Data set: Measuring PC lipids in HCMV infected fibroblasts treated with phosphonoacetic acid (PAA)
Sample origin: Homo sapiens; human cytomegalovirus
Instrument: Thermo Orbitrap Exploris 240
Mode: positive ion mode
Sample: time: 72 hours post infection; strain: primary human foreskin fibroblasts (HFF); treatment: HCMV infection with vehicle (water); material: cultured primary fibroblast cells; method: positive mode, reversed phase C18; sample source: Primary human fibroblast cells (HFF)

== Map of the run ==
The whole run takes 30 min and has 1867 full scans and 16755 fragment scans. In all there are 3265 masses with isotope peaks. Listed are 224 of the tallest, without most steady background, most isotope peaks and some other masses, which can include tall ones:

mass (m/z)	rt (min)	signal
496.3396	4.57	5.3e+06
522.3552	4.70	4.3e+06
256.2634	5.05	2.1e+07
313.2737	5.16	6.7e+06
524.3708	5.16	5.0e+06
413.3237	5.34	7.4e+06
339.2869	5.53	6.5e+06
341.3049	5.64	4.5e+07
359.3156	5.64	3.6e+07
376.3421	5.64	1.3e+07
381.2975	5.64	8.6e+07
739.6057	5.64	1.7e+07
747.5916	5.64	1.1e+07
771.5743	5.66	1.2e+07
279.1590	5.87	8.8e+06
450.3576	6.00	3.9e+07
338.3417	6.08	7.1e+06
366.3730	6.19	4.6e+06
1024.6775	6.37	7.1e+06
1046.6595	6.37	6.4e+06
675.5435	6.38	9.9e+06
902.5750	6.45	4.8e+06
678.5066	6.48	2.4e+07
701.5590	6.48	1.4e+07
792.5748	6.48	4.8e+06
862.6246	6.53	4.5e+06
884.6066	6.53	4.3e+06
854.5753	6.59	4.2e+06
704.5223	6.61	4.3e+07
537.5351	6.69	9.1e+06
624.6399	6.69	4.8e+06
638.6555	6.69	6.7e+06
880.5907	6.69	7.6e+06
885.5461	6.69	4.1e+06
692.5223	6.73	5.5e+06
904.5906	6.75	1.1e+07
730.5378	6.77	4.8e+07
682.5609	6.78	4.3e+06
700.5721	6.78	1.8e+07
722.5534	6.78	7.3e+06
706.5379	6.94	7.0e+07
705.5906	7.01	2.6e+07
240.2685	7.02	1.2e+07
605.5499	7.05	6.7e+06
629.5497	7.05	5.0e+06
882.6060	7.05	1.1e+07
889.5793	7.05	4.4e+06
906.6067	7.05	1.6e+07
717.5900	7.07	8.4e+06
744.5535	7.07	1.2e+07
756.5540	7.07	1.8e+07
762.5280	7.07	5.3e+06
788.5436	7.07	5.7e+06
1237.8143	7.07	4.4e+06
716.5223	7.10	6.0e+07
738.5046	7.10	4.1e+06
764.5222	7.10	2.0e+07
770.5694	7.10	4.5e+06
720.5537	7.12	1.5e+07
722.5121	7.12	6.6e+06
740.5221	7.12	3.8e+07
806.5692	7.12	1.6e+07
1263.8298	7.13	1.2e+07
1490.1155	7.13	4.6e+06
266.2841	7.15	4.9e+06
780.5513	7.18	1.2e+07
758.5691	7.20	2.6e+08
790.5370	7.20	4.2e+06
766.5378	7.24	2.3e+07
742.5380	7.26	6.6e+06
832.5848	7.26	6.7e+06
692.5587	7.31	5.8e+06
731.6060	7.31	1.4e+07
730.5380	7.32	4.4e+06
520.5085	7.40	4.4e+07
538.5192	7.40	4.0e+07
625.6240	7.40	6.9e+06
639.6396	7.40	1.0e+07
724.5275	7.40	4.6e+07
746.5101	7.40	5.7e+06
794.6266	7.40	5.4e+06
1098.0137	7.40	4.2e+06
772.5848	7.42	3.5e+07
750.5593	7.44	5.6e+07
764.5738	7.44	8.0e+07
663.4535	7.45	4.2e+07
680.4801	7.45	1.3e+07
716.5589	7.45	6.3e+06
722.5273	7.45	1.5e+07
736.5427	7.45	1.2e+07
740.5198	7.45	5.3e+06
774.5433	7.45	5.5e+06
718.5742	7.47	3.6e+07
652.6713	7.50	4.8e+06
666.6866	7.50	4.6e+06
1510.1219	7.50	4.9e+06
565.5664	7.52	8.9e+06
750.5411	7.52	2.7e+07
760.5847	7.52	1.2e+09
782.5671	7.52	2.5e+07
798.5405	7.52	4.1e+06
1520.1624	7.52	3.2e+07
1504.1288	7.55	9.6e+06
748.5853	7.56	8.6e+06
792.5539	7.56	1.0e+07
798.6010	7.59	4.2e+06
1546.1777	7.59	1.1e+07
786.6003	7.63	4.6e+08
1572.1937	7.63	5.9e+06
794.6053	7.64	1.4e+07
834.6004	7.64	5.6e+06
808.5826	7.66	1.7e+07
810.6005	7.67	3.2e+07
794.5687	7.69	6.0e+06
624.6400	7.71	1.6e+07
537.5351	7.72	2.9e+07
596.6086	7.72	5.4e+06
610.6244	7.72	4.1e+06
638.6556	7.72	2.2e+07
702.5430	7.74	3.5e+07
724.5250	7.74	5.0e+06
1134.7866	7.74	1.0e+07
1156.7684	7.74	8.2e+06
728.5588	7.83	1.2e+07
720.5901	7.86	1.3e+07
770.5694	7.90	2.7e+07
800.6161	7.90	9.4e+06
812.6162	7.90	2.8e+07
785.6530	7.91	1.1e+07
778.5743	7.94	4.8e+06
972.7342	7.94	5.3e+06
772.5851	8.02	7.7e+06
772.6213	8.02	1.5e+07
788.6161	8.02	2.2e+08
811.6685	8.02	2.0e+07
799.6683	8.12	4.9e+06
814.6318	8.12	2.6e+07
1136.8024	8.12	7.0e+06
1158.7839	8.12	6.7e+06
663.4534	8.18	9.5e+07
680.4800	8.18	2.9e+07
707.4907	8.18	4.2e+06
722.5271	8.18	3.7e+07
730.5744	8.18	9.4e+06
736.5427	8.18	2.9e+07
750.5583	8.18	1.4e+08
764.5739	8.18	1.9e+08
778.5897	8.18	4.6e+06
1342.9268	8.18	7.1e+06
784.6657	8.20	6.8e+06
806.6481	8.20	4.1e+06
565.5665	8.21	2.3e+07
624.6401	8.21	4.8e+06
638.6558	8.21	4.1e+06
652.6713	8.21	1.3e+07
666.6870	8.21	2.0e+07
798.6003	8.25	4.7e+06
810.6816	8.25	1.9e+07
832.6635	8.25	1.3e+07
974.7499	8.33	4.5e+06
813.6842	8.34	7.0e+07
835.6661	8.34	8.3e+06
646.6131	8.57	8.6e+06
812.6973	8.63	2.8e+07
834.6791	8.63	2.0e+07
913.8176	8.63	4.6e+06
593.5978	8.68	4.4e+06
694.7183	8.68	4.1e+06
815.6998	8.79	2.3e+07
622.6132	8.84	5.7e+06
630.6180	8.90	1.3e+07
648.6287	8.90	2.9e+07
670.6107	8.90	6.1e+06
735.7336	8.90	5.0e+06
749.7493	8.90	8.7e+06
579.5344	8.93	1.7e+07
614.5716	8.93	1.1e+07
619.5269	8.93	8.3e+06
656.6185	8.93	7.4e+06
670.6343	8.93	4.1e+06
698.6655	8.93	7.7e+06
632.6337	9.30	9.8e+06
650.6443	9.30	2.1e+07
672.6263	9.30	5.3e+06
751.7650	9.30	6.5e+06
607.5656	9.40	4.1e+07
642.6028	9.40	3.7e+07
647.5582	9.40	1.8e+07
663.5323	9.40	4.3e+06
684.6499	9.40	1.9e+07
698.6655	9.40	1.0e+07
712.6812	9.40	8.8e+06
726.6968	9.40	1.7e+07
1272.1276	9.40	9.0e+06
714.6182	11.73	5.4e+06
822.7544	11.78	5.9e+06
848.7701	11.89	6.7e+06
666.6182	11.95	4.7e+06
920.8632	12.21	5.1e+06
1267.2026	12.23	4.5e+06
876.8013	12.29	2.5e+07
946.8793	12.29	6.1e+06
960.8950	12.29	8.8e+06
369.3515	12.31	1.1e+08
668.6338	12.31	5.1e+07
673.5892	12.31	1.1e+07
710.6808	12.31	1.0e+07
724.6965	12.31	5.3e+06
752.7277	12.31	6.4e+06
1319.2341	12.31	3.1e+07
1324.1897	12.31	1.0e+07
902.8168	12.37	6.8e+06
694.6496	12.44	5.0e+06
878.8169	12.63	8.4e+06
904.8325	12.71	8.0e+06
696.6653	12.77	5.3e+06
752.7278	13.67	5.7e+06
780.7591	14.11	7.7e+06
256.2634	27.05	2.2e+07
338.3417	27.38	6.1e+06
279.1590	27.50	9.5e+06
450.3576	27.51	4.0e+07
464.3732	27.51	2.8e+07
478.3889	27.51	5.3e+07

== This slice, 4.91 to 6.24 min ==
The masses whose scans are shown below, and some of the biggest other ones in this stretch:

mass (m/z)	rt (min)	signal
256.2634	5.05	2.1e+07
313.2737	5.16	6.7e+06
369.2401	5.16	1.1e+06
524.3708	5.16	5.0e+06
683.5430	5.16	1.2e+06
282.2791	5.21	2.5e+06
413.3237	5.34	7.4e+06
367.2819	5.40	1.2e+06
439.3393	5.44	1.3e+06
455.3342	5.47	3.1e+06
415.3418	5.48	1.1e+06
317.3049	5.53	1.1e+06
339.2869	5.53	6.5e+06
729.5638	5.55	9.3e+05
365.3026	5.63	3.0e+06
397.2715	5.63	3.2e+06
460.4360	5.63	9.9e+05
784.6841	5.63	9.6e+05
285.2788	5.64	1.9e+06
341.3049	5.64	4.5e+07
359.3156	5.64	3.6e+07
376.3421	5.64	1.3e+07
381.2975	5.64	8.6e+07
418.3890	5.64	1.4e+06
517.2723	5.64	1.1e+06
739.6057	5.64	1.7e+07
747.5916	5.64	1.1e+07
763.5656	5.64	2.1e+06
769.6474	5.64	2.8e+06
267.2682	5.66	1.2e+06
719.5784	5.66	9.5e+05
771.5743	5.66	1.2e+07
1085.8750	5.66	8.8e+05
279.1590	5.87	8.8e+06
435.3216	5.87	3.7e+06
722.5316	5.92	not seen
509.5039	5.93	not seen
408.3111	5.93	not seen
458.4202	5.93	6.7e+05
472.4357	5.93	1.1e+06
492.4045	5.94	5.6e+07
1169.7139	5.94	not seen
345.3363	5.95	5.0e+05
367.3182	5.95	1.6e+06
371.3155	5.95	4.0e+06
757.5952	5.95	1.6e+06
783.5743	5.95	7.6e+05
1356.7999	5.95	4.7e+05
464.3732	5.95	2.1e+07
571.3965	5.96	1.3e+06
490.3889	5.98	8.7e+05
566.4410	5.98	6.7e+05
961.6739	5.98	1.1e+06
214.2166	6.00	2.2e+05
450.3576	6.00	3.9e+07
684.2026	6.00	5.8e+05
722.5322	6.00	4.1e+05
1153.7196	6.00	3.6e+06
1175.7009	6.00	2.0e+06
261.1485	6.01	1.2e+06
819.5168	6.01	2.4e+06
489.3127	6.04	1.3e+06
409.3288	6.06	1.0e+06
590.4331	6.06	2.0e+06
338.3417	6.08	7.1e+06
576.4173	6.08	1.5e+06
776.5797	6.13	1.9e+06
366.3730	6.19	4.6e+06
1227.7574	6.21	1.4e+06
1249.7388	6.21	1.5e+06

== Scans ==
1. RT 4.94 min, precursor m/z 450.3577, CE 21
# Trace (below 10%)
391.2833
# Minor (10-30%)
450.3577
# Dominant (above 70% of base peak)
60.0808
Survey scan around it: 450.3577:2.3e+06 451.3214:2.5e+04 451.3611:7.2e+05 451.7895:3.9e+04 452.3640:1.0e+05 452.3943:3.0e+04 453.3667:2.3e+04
Composition C27H48NO4+; not identified further. Confidence 0.97.
Assigned peaks: 60.0808 C3H10N+ | 391.2833 C24H39O4+ (loss of C3H9N) | 450.3577 precursor

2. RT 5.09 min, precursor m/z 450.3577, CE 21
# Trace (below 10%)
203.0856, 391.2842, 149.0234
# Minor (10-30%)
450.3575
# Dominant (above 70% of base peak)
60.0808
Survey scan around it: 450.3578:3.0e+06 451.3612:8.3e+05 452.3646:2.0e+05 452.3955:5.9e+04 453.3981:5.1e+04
Composition C27H48NO4+; not identified further. Confidence 0.97.
Assigned peaks: 60.0808 C3H10N+ | 149.0234 C8H5O3+ | 391.2842 C24H39O4+ (loss of C3H9N) | 450.3575 precursor

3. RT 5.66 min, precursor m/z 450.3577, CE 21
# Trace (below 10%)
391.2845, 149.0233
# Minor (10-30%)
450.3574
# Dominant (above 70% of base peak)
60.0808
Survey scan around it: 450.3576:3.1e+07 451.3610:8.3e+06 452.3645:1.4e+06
Composition C27H48NO4+; not identified further. Confidence 0.97.
Assigned peaks: 60.0808 C3H10N+ | 391.2845 C24H39O4+ (loss of C3H9N) | 450.3574 precursor

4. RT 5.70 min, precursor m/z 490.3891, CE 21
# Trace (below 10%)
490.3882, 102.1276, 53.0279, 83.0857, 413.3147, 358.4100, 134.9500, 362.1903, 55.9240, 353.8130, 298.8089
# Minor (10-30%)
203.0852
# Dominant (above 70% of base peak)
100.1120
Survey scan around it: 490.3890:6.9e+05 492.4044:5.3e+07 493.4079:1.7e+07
Best ion formula, uncertain: C30H52NO4+. Confidence 0.87. Class: Steroids and steroid derivatives.
Assigned peaks: 83.0857 C6H11+ | 100.1120 C6H14N+ | 102.1276 C6H16N+ | 203.0852 C16H11+ | 490.3882 precursor

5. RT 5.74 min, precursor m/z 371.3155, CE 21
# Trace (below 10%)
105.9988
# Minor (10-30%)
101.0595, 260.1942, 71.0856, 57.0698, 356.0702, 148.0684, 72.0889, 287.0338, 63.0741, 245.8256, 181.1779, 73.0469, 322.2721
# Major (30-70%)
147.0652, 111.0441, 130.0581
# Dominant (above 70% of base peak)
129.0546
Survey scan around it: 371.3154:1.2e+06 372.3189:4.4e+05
[M+H]+ of C22H42O4; best candidate, uncertain: Di(2-ethylhexyl) adipate, CCCCC(CC)COC(=O)CCCCC(=O)OCC(CC)CCCC. Confidence 0.55. Class: Fatty Acyls.
Assigned peaks: 57.0698 C4H9+ | 71.0856 C5H11+ | 101.0595 C5H9O2+ | 111.0441 C6H7O2+ | 129.0546 C6H9O3+ | 147.0652 C6H11O4+
Possible structures for C22H42O4 [M+H]+ (probability): Di(2-ethylhexyl) adipate, CCCCC(CC)COC(=O)CCCCC(=O)OCC(CC)CCCC: 0.55 | other: 0.45

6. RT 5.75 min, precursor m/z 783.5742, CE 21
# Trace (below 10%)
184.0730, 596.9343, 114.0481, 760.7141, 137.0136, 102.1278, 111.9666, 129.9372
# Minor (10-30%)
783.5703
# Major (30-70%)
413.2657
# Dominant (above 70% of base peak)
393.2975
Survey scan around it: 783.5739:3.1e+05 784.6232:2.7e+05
C46H80NaO8+; most likely C46H80O8 as [M+Na]+. No structure assigned. Confidence 0.82.
Assigned peaks: 393.2975 C22H42NaO4+ | 413.2657 C24H38NaO4+ | 783.5703 precursor

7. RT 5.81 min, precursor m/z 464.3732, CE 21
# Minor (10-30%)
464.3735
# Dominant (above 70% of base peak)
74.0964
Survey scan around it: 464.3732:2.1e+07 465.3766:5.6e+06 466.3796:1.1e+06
Best ion formula, uncertain: C28H50NO4+. Confidence 0.78.
Assigned peaks: 74.0964 C4H12N+ | 464.3735 precursor

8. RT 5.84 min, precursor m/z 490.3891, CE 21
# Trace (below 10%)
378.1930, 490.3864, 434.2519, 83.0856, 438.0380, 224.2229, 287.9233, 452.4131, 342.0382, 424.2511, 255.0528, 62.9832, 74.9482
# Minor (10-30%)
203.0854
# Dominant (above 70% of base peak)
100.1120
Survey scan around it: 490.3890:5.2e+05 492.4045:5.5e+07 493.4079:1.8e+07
Best ion formula, uncertain: C30H52NO4+. Confidence 0.81. Class: Steroids and steroid derivatives.
Assigned peaks: 83.0856 C6H11+ | 100.1120 C6H14N+ | 203.0854 C16H11+ | 490.3864 precursor
Possible structures for C30H51NO4 [M+H]+ (probability): CC(CCC(=O)NC1CCCCC1)C1CCC2C3C(O)CC4CC(O)CCC4(C)C3CC(O)C12C: 0.12 | CCCCCCNC(=O)CCC(C)C1CCC2C3C(O)CC4CC(O)CCC4(C)C3CC(=O)C12C (in silico): 0.04 | other: 0.84

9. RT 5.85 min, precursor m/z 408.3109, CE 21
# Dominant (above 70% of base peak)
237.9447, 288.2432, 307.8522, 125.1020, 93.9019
Best ion formula, uncertain: C24H42NO4+. Some main peaks are unassigned, so the spectrum may be mixed.

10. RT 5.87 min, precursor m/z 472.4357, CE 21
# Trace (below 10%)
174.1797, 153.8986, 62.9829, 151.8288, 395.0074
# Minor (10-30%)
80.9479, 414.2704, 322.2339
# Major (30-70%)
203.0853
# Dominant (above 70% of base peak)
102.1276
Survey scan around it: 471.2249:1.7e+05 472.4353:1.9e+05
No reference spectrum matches. Candidate ion formulas, none certain: C28H58NO4+ 0.45.

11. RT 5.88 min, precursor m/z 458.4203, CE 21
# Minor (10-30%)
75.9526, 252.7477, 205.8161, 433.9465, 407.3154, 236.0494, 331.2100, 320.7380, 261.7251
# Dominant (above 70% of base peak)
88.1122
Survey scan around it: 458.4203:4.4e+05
Best ion formula, uncertain: C27H56NO4+. Some main peaks are unassigned, so the spectrum may be mixed.

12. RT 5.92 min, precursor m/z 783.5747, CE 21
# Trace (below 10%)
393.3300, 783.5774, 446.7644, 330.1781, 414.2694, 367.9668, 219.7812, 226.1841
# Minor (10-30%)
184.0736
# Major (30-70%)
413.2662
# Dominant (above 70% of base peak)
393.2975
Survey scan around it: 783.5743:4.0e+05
C46H80NaO8+; most likely C46H80O8 as [M+Na]+. No structure assigned. Confidence 0.82.
Assigned peaks: 393.2975 C22H42NaO4+ | 413.2662 C24H38NaO4+ | 783.5774 precursor

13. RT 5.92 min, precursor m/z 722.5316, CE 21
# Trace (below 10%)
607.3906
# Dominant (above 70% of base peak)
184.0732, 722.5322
Likely the lipid PS O-32:0 (C38H76NO9P, [M+H]+). This scan alone may not settle the call. Confidence 0.76.
Assigned peaks: 184.0732 C5H15NO4P+ | 722.5322 precursor

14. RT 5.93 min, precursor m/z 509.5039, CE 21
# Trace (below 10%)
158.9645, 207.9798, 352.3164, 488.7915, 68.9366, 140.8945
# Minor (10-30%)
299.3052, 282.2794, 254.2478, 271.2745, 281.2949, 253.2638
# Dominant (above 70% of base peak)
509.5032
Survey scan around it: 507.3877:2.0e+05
[M+H]+ of C32H64N2O2; probably N-[2-(tetradecanoylamino)ethyl]hexadecanamide, CCCCCCCCCCCCCCCC(=O)NCCNC(=O)CCCCCCCCCCCCC or a near isomer. Confidence 0.75. Class: Fatty Acyls.
Assigned peaks: 253.2638 C16H33N2+ | 254.2478 C16H32NO+ | 271.2745 C16H35N2O+ | 281.2949 C18H37N2+ | 282.2794 C18H36NO+ | 299.3052 C18H39N2O+ | 509.5032 precursor

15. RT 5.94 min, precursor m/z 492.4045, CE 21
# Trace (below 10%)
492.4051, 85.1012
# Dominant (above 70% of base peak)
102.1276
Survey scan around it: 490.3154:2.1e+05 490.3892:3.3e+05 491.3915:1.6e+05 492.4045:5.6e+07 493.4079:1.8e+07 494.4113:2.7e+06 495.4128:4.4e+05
Best ion formula, uncertain: C30H54NO4+. Confidence 0.51.
Assigned peaks: 85.1012 C6H13+ | 102.1276 C6H16N+ | 492.4051 precursor

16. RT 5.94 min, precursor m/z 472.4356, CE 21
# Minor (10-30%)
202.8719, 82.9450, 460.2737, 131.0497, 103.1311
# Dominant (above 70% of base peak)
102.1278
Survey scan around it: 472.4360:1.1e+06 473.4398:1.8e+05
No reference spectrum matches. Candidate ion formulas, none certain: C28H58NO4+ 0.13.

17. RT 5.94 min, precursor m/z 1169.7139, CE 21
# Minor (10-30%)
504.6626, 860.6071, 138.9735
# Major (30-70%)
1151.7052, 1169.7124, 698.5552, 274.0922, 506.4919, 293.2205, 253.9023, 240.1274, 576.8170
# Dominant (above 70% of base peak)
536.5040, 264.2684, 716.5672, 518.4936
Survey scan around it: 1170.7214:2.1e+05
C57H105N2O22+; most likely C57H104N2O22 as [M+H]+. No structure assigned. Confidence 0.78. Class: Sphingolipids.
Assigned peaks: 264.2684 C18H34N+ | 274.0922 C11H16NO7+ | 506.4919 C33H64NO2+ | 518.4936 C34H64NO2+ | 698.5552 C40H76NO8+ | 716.5672 C40H78NO9+ | 1151.7052 C57H103N2O21+ (loss of H2O) | 1169.7124 precursor
Possible structures for C57H104N2O22 [M+H]+ (probability): GM3 t18:0/16:1, CCCCCCCCCC=CCCCCC(=O)NC(COC1OC(CO)C(OC2OC(CO)C(O)C(OC3(C(=O)O)CC(O)C(NC(C)=O)C(C(O)C(O)CO)O3)C2O)C(O)C1O)C(O)C(O)CCCCCCCCCCCCCC: 0.13 | CCCCCCCCCCCCCC=CC(O)C(COC1OC(CO)C(OC2OC(CO)C(O)C(OC3(C(=O)O)CC(O)C(NC(C)=O)C(C(O)C(O)CO)O3)C2O)C(O)C1O)NC(=O)C(O)CCCCCCCCCCCCCC (in silico): 0.03 | other: 0.84

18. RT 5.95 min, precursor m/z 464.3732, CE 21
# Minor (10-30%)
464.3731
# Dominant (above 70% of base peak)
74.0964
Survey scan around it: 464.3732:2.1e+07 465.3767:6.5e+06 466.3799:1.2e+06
Best ion formula, uncertain: C28H50NO4+. Confidence 0.78.
Assigned peaks: 74.0964 C4H12N+ | 464.3731 precursor

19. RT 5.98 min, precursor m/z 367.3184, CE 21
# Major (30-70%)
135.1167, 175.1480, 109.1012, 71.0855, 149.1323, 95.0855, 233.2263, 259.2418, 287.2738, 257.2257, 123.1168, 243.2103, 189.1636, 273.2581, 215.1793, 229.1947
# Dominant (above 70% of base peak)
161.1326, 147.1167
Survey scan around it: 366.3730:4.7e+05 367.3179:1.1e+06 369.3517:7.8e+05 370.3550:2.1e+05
Composition C21H44NaO3+; not identified further. Another ion of the same compound would help confirm this.

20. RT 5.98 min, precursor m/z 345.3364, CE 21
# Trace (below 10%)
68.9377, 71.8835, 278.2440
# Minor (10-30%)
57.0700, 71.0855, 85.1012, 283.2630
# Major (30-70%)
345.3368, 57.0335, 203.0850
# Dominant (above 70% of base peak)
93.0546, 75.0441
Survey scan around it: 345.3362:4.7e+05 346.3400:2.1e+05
Lipid MG O-18:0 (C21H44O3, [M+H]+), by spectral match. The spectrum gives chain length, not branching or attachment site. Belongs to ether monoacylglycerol.
Assigned peaks: 57.0335 C3H5O+ | 57.0700 C4H9+ | 71.0855 C5H11+ | 75.0441 C3H7O2+ | 85.1012 C6H13+ | 93.0546 C3H9O3+ | 345.3368 precursor

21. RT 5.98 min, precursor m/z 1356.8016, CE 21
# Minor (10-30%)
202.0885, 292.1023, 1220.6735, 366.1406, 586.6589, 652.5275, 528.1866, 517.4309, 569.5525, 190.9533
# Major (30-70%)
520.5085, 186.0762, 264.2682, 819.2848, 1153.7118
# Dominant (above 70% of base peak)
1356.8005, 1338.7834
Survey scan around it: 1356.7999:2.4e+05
Best ion formula, uncertain: C65H118N3O26+. This scan alone may not settle the call.

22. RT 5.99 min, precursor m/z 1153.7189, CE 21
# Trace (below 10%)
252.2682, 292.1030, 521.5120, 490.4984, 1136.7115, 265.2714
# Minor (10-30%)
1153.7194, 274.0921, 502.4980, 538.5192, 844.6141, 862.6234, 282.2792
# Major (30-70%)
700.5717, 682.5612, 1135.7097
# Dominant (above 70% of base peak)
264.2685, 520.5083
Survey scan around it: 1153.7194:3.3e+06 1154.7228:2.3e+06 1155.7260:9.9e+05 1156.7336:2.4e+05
Tentatively GM3 d18:1/16:0, CCCCCCCCCCCCCC=CC(O)C(COC1OC(CO)C(OC2OC(CO)C(O)C(OC3(C(=O)O)CC(O)C(NC(C)=O)C(C(O)C(O)CO)O3)C2O)C(O)C1O)NC(=O)CCCCCCCCCCCCCCC or a related isomer (C57H104N2O21, [M+H]+). Confidence 0.57. Class: Sphingolipids.
Assigned peaks: 252.2682 C17H34N+ | 264.2685 C18H34N+ | 274.0921 C11H16NO7+ | 282.2792 C18H36NO+ | 292.1030 C11H18NO8+ | 490.4984 C33H64NO+ | 502.4980 C34H64NO+ | 682.5612 C40H76NO7+ | 700.5717 C40H78NO8+ | 844.6141 C46H86NO12+ | 862.6234 C46H88NO13+ | 1135.7097 C57H103N2O20+ (loss of H2O) | 1153.7194 precursor

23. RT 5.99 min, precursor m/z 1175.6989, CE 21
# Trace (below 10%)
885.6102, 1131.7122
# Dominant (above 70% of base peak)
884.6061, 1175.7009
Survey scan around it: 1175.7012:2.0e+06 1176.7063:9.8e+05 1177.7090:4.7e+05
Elutes with scan 22, and together they fit one molecule, C57H104N2O21, as [M+H]+ there and [M+Na]+ here. Without that clue: Tentatively CCCCCCCCCCC=CC(O)C(COC1OC(CO)C(OC2OC(CO)C(O)C(OC3(C(=O)O)CC(O)C(NC(C)=O)C(C(O)C(O)CO)O3)C2O)C(O)C1O)NC(=O)CCCCCCCCCCCCCCCCCC or a related isomer (C57H104N2O21, [M+Na]+). Confidence 0.52. Class: Sphingolipids.
Assigned peaks: 884.6061 C46H87NNaO13+ | 1131.7122 C56H104N2NaO19+ (loss of CO2) | 1175.7009 precursor

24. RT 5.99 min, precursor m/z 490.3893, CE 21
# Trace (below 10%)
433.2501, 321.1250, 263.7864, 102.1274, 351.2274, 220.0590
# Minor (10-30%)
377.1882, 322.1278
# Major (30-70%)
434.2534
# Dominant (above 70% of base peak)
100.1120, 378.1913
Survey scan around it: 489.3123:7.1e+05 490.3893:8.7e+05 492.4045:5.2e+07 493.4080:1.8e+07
Best ion formula, uncertain: C30H52NO4+. This scan alone may not settle the call.

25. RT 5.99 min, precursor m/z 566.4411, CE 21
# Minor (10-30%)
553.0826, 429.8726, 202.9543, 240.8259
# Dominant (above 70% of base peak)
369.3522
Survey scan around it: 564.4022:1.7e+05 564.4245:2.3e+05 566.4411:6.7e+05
Best ion formula, uncertain: C33H60NO6+. Confidence 0.82. Class: Steroids and steroid derivatives.
Assigned peaks: 369.3522 C27H45+ (loss of C6H15NO6)
Possible structures for C33H56O6 [M+NH4]+ (probability): cholesteryl galactoside, CC(C)CCCC(C)C1CCC2C3CC=C4CC(OC5OC(CO)C(O)C(O)C5O)CCC4(C)C3CCC12C: 0.14 | other: 0.86

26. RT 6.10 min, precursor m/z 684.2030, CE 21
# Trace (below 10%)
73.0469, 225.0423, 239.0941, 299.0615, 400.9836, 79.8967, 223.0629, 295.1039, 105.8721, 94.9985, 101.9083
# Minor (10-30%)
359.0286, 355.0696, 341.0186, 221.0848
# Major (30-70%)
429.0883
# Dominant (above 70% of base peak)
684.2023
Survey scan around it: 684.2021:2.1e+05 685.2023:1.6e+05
Likely siloxane background ion. Confidence 0.95.

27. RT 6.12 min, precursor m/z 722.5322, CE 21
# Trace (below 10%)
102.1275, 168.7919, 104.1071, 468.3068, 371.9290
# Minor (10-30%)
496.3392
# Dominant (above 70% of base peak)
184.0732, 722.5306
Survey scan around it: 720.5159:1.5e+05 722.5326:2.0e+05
Likely the lipid PS O-32:0 (C38H76NO9P, [M+H]+). Confidence 0.87.
Assigned peaks: 184.0732 C5H15NO4P+ | 496.3392 C24H51NO7P+ | 722.5306 precursor

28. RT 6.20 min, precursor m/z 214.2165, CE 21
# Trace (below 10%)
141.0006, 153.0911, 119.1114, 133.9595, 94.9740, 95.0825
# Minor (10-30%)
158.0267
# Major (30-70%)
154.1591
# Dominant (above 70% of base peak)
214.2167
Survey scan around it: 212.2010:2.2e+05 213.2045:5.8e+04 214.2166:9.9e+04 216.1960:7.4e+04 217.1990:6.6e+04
Best ion formula, uncertain: C13H28NO+. This spectrum alone may not be enough to confirm it. Confidence 0.84.
Assigned peaks: 154.1591 C10H20N+ (loss of C3H8O) | 214.2167 precursor

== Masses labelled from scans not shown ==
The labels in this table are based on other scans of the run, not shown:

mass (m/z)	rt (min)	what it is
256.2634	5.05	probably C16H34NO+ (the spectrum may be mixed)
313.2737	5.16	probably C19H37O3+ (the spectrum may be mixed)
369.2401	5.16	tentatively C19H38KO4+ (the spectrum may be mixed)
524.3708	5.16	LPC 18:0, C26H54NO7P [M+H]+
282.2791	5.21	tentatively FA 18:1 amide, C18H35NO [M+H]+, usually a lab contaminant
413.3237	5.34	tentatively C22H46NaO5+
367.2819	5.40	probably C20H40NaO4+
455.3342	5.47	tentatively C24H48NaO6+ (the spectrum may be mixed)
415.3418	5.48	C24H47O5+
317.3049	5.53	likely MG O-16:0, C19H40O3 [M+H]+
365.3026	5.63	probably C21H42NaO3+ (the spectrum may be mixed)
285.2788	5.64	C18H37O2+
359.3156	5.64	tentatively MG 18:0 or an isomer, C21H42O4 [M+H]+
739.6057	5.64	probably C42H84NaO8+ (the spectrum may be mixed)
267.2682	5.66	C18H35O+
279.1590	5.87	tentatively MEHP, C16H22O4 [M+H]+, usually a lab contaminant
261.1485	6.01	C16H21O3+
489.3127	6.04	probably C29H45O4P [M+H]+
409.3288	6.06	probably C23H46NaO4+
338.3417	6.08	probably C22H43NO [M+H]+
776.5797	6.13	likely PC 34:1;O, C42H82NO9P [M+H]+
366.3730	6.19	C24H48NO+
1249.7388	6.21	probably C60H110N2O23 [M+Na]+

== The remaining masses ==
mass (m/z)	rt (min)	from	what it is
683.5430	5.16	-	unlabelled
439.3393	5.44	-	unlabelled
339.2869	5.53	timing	probably [M+Na]+ of the molecule that gives 317.3049 (likely MG O-16:0)
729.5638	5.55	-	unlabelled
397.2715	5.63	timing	probably [M+K]+ of the molecule that gives 359.3156 (tentatively MG 18:0 or an isomer)
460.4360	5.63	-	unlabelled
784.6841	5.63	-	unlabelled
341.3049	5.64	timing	probably [M+H-H2O]+ of the molecule that gives 359.3156 (tentatively MG 18:0 or an isomer)
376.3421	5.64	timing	probably [M+NH4]+ of the molecule that gives 359.3156 (tentatively MG 18:0 or an isomer)
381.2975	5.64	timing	probably [M+Na]+ of the molecule that gives 359.3156 (tentatively MG 18:0 or an isomer)
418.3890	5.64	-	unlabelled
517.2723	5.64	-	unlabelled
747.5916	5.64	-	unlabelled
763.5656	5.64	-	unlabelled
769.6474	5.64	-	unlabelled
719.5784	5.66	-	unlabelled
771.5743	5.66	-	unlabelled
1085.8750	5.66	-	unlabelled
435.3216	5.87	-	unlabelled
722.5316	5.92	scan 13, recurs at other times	likely PS O-32:0, C38H76NO9P [M+H]+ (not in the survey scan, so doubtful) (perhaps background, or a peak's tail)
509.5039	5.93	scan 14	likely N-[2-(tetradecanoylamino)ethyl]hexadecanamide or an isomer, C32H64N2O2 [M+H]+, usually a lab contaminant (not in the survey scan, so doubtful)
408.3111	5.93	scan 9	tentatively C24H42NO4+ (the spectrum may be mixed) (not in the survey scan, so doubtful)
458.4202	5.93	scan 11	tentatively C27H56NO4+ (the spectrum may be mixed)
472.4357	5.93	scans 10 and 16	unlabelled
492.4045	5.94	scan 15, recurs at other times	tentatively C30H54NO4+ (perhaps background, or a peak's tail)
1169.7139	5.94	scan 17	probably C57H104N2O22 [M+H]+ (not in the survey scan, so doubtful)
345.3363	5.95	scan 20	putatively MG O-18:0, C21H44O3 [M+H]+
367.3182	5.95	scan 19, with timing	probably [M+Na]+ of the molecule that gives 345.3363 (putatively MG O-18:0)
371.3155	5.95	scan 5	tentatively Di(2-ethylhexyl) adipate, C22H42O4 [M+H]+, usually a lab contaminant
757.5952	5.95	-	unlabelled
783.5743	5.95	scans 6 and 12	probably C46H80O8 [M+Na]+
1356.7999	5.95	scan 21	tentatively C65H118N3O26+
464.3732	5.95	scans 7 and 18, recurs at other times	tentatively C28H50NO4+ (perhaps background, or a peak's tail)
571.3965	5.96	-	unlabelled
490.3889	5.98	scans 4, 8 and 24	tentatively C30H52NO4+
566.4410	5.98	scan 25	tentatively C33H60NO6+
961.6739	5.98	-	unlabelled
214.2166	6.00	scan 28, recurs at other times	tentatively C13H28NO+ (perhaps background, or a peak's tail)
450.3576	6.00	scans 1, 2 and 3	C27H48NO4+
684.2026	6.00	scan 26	probably a siloxane background ion
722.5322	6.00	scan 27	likely PS O-32:0, C38H76NO9P [M+H]+
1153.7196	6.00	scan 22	tentatively GM3 d18:1/16:0 or an isomer, C57H104N2O21 [M+H]+
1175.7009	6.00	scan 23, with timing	tentatively CCCCCCCCCCC=CC(O)C(COC1OC(CO)C(OC2OC(CO)C(O)C(OC3(C(=O)O)CC(O)C(NC(C)=O)C(C(O)C(O)CO)O3)C2O)C(O)C1O)NC(=O)CCCCCCCCCCCCCCCCCC or an isomer, C57H104N2O21 [M+Na]+, though it may just be [M+Na]+ of the molecule that gives 1153.7196 (tentatively GM3 d18:1/16:0 or an isomer)
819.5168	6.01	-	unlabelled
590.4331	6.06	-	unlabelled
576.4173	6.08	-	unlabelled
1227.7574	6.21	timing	probably [M+H]+ of the molecule that gives 1249.7388 (C60H110N2O23)

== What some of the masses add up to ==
- At 5.53 min, 2 masses probably come from one molecule, likely MG O-16:0 (C19H40O3): 317.3049 [M+H]+ and 339.2869 [M+Na]+.
- At 5.64 min, 5 masses probably come from one molecule, tentatively MG 18:0 or an isomer (C21H42O4): 359.3156 [M+H]+, 381.2975 [M+Na]+, 376.3421 [M+NH4]+, 397.2715 [M+K]+ and 341.3049 [M+H-H2O]+.
- At 5.95 min, 2 masses probably come from one molecule, putatively MG O-18:0 (C21H44O3): 345.3363 [M+H]+ and 367.3182 [M+Na]+.
- At 6.21 min, 2 masses probably come from one molecule, C60H110N2O23: 1249.7388 [M+Na]+ and 1227.7574 [M+H]+.